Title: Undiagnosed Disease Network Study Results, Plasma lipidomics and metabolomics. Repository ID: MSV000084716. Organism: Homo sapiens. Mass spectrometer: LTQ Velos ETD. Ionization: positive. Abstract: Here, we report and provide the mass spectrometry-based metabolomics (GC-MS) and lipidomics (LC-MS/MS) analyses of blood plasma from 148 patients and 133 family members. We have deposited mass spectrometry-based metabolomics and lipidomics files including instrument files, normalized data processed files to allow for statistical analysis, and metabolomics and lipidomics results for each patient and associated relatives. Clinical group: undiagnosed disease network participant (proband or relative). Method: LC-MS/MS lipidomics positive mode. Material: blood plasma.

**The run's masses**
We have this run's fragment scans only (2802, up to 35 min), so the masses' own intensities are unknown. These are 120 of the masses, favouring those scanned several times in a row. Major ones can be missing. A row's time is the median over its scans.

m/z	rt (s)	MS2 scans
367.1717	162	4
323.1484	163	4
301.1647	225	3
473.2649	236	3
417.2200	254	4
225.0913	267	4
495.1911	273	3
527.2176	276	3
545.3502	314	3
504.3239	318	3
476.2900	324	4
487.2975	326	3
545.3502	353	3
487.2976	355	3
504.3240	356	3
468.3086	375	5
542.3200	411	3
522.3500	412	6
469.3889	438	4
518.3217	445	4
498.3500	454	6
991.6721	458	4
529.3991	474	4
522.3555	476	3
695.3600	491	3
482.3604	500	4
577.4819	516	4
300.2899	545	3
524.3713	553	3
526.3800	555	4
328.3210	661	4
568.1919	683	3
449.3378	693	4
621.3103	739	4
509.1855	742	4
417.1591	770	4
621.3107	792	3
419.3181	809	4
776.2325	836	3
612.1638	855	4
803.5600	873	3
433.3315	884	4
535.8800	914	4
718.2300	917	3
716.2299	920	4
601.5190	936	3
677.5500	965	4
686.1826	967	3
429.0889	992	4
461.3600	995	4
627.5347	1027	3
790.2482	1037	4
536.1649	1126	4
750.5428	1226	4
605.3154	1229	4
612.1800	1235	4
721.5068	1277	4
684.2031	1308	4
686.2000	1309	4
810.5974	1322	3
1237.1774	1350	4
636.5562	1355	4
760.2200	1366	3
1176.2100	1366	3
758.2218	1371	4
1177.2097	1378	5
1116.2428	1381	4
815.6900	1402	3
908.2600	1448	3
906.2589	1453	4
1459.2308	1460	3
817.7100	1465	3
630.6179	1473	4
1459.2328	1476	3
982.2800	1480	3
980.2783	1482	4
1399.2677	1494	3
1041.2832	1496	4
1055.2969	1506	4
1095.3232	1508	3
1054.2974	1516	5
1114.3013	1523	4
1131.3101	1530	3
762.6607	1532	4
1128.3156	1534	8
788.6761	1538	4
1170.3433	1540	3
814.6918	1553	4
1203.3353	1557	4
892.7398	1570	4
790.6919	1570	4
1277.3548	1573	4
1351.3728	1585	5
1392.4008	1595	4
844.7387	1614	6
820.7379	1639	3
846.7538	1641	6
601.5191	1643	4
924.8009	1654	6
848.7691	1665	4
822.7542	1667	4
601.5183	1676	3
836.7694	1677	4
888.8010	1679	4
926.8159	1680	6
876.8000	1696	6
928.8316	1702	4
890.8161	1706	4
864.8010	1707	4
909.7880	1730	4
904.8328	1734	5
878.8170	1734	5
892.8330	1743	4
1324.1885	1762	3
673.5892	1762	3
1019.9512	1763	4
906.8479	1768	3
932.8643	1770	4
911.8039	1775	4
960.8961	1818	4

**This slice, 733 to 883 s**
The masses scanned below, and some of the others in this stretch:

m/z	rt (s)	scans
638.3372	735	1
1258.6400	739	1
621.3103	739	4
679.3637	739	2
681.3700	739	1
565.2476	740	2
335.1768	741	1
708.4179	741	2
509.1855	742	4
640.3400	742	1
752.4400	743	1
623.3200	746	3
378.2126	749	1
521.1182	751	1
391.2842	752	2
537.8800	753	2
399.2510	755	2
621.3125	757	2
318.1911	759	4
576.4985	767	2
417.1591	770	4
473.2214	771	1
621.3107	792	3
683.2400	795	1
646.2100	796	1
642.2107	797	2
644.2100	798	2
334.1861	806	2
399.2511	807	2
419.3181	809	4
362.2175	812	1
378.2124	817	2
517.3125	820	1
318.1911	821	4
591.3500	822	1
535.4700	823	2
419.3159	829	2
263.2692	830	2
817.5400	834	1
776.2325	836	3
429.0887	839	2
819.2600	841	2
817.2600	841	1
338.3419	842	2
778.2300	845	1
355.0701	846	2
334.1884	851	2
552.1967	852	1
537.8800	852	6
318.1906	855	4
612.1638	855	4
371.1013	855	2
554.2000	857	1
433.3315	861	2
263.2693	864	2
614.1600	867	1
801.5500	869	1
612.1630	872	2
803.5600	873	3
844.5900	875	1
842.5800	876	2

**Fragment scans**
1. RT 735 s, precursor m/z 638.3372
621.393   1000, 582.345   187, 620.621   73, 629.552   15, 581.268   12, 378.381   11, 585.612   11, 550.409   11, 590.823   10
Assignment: Best ion formula, uncertain: C33H54NO7P2+. Another ion of the same compound would help confirm this. Much of the strong signal is not assigned to this ion.

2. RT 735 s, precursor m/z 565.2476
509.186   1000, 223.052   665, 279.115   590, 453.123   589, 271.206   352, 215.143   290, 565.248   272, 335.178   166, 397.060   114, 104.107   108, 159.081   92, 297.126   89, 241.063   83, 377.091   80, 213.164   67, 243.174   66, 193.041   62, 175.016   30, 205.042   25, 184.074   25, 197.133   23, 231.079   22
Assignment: Fragment formulas: 509.186 C25H35O7P2+, 223.052 C11H12O3P+. Best ion formula, uncertain: C29H43O7P2+.

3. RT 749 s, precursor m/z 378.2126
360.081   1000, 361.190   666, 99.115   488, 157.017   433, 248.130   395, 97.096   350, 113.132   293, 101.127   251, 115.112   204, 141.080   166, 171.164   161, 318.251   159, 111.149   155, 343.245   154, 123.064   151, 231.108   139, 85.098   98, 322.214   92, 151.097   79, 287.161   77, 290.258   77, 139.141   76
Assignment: Best ion formula, uncertain: C17H32NO8+. A better scan would help confirm this.

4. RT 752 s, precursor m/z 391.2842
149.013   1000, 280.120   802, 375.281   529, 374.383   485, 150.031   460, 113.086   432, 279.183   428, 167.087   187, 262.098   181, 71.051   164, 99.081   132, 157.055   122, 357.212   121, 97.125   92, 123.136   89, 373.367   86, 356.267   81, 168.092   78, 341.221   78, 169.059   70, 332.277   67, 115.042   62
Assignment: Best ion formula, uncertain: C24H39O4+. A better scan would help confirm this. Much of the strong signal is not assigned to this ion.

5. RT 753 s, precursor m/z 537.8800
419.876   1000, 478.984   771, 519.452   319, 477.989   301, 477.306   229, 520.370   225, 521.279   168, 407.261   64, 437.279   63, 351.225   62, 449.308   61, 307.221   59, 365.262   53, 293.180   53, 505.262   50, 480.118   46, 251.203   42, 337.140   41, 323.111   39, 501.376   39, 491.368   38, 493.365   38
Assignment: Reads as inorganic or metal-containing ion. A better scan would help confirm this.

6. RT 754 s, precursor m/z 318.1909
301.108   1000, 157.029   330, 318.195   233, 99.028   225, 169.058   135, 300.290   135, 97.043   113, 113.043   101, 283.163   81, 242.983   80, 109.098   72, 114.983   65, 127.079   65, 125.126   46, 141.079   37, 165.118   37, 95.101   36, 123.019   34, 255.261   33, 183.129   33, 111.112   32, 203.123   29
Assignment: Composition C15H28NO6+; not identified further. A better scan would help confirm this. Much of the strong signal is not assigned to this ion.

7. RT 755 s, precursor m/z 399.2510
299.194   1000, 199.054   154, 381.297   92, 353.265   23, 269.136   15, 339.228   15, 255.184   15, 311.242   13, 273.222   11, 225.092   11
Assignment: Composition C18H40O7P+; not identified further. A better scan would help confirm this. Much of the strong signal is not assigned to this ion.

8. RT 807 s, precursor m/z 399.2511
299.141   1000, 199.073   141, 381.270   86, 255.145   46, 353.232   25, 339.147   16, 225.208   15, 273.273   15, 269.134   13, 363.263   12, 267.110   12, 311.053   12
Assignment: Composition C18H40O7P+; not identified further. A better scan would help confirm this. Much of the strong signal is not assigned to this ion.

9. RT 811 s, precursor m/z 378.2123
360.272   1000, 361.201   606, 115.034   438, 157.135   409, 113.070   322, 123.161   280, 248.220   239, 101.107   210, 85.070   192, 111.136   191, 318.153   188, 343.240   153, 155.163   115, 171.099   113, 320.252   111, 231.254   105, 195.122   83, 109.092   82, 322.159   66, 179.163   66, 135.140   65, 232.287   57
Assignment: Best ion formula, uncertain: C17H32NO8+. A better scan would help confirm this.

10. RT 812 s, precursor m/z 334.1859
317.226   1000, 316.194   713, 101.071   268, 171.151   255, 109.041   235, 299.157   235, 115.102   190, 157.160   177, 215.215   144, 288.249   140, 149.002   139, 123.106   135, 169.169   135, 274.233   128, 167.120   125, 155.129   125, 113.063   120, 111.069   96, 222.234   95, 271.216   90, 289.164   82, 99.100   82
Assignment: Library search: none. No confident formula. By mass alone: 155.129 C7H15N4+, 101.071 C4H9N2O+.

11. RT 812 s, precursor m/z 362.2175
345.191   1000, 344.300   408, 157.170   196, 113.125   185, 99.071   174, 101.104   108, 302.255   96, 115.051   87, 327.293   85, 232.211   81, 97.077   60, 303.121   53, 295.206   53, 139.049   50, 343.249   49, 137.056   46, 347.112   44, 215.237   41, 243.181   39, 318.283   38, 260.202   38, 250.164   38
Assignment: Composition C17H32NO7+; not identified further. A better scan would help confirm this.

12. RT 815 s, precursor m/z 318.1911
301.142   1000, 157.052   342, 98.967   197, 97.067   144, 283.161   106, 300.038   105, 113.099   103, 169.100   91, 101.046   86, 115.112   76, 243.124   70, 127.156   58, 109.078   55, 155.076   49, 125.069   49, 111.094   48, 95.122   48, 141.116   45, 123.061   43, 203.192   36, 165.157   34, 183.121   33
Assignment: Composition C15H28NO6+; not identified further. A better scan would help confirm this. Much of the strong signal is not assigned to this ion.

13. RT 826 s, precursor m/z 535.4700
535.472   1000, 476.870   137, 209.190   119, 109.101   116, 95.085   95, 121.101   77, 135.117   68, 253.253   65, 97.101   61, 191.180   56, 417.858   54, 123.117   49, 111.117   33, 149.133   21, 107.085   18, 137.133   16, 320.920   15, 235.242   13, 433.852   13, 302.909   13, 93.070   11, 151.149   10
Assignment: Best ion formula, uncertain: C34H63O4+. A better scan would help confirm this.

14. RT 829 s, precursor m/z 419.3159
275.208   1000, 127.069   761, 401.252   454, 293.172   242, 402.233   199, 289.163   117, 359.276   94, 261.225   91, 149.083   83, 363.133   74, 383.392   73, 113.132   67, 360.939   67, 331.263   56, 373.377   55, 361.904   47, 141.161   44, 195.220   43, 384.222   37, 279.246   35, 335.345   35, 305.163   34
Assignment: Best ion formula, uncertain: C26H43O4+. A better scan would help confirm this. Much of the strong signal is not assigned to this ion.

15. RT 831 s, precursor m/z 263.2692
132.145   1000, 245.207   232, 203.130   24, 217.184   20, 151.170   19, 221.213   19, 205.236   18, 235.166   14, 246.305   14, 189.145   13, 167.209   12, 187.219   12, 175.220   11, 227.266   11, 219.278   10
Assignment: Best ion formula, uncertain: C14H35N2O2+. A better scan would help confirm this. Much of the strong signal is not assigned to this ion.

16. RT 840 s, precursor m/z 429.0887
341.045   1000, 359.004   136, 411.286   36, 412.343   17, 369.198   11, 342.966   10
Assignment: Best ion formula, uncertain: C17H11F6N6O+.

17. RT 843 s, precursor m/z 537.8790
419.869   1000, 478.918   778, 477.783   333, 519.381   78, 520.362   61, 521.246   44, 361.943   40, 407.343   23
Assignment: Reads as inorganic or metal-containing ion.

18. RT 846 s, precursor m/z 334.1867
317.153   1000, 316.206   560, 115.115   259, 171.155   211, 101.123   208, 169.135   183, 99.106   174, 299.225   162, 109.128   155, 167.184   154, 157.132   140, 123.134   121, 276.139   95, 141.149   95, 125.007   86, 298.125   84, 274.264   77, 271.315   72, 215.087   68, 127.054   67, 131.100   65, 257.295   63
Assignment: Best ion formula, uncertain: C15H28NO7+. A better scan would help confirm this.

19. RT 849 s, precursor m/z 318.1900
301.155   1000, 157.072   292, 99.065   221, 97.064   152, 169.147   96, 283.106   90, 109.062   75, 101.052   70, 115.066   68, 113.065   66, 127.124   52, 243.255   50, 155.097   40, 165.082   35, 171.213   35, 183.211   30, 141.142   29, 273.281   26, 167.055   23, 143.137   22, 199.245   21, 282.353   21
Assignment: Composition C15H28NO6+; not identified further. A better scan would help confirm this.

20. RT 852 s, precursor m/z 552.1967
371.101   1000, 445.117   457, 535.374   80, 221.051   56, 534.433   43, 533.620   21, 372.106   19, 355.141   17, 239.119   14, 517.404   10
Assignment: Reads as siloxane background ion. A better scan would help confirm this.

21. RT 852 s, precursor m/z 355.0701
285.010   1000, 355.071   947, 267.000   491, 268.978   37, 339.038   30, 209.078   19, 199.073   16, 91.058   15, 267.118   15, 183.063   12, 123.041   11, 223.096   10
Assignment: Reads as siloxane background ion.

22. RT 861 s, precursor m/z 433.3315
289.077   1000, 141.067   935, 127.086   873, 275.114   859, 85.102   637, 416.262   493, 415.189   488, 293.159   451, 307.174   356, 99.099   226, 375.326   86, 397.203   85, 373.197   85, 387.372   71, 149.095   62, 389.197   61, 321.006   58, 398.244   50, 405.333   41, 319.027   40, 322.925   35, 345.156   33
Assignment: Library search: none. No confident formula. By mass alone: 127.086 C6H11N2O+, 85.102 C6H13+.

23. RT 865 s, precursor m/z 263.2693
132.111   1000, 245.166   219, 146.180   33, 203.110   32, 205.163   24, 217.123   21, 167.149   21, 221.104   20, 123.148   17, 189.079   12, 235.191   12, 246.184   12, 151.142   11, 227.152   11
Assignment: Best ion formula, uncertain: C14H35N2O2+. A better scan would help confirm this. Much of the strong signal is not assigned to this ion.

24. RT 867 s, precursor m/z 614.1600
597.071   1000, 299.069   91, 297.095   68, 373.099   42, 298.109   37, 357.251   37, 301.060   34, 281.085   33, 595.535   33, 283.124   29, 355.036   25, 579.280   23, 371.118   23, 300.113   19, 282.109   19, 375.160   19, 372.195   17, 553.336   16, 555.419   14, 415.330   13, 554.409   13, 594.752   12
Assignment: Reads as siloxane background ion. A better scan would help confirm this.

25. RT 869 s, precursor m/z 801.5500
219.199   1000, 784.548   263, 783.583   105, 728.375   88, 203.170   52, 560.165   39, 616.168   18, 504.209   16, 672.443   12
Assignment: [M+NH4]+ of C48H69N3O6; a weak lead is Irganox 3114, CC(C)(C)c1cc(Cn2c(=O)n(Cc3cc(C(C)(C)C)c(O)c(C(C)(C)C)c3)c(=O)n(Cc3cc(C(C)(C)C)c(O)c(C(C)(C)C)c3)c2=O)cc(C(C)(C)C)c1O or something close to it. A better scan would help confirm this.
Ranked candidates for C48H69N3O6 [M+NH4]+: 20% Irganox 3114, CC(C)(C)c1cc(Cn2c(=O)n(Cc3cc(C(C)(C)C)c(O)c(C(C)(C)C)c3)c(=O)n(Cc3cc(C(C)(C)C)c(O)c(C(C)(C)C)c3)c2=O)cc(C(C)(C)C)c1O; 80% something else

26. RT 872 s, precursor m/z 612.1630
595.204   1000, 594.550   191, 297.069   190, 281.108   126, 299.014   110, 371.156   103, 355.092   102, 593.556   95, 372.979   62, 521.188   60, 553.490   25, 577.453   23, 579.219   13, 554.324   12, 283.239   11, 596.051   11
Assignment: Reads as siloxane background ion. A better scan would help confirm this.

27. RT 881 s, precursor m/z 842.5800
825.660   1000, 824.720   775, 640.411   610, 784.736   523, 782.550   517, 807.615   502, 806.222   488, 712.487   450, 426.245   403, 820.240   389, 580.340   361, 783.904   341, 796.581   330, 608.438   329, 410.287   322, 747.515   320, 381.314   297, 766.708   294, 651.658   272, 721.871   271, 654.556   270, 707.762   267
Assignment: Best ion formula, uncertain: C50H76N5O6+. Another ion of the same compound would help confirm this.

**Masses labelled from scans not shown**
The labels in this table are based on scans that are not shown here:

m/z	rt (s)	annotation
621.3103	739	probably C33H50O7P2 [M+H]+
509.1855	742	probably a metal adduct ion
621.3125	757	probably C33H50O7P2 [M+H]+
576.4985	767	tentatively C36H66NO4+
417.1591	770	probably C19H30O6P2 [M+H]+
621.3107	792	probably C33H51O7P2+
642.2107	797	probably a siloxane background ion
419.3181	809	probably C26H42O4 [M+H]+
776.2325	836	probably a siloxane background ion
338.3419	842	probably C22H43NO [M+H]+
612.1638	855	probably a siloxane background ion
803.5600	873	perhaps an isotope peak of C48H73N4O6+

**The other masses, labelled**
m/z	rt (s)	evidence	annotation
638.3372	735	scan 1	tentatively C33H54NO7P2+ (the spectrum may be mixed)
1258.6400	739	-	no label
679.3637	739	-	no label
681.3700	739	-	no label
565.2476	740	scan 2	tentatively C29H43O7P2+
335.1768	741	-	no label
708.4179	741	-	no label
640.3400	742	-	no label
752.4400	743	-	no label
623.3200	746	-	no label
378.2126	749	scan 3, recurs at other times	tentatively C17H32NO8+ (perhaps background, or a peak's tail)
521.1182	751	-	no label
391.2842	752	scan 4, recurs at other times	tentatively C24H39O4+ (the spectrum may be mixed) (perhaps background, or a peak's tail)
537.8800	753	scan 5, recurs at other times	probably an inorganic or metal-containing ion (perhaps background, or a peak's tail)
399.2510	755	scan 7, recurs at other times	probably C18H40O7P+ (the spectrum may be mixed) (perhaps background, or a peak's tail)
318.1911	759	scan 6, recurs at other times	probably C15H28NO6+ (the spectrum may be mixed) (perhaps background, or a peak's tail)
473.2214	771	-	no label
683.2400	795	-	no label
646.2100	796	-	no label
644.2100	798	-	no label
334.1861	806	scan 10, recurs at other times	no label (perhaps background, or a peak's tail)
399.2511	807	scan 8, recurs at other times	probably C18H40O7P+ (the spectrum may be mixed) (perhaps background, or a peak's tail)
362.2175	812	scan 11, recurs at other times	probably C17H32NO7+ (perhaps background, or a peak's tail)
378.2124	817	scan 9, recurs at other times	tentatively C17H32NO8+ (perhaps background, or a peak's tail)
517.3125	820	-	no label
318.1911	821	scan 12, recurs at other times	probably C15H28NO6+ (the spectrum may be mixed) (perhaps background, or a peak's tail)
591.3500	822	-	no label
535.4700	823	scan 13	tentatively C34H63O4+
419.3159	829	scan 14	tentatively C26H43O4+ (the spectrum may be mixed)
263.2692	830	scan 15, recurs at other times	tentatively C14H35N2O2+ (the spectrum may be mixed) (perhaps background, or a peak's tail)
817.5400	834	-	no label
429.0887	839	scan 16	tentatively C17H11F6N6O+
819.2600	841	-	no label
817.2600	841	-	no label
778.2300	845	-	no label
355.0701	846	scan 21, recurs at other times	probably a siloxane background ion (perhaps background, or a peak's tail)
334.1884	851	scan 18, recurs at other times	tentatively C15H28NO7+ (perhaps background, or a peak's tail)
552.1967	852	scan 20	probably a siloxane background ion
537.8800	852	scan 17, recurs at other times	probably an inorganic or metal-containing ion (perhaps background, or a peak's tail)
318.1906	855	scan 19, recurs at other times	probably C15H28NO6+ (perhaps background, or a peak's tail)
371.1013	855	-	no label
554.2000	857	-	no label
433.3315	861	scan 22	no label
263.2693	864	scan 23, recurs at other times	tentatively C14H35N2O2+ (the spectrum may be mixed) (perhaps background, or a peak's tail)
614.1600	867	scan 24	probably a siloxane background ion
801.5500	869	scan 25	tentatively Irganox 3114 or an isomer, C48H69N3O6 [M+NH4]+, usually a lab contaminant
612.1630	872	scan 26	probably a siloxane background ion
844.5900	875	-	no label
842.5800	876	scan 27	tentatively C50H76N5O6+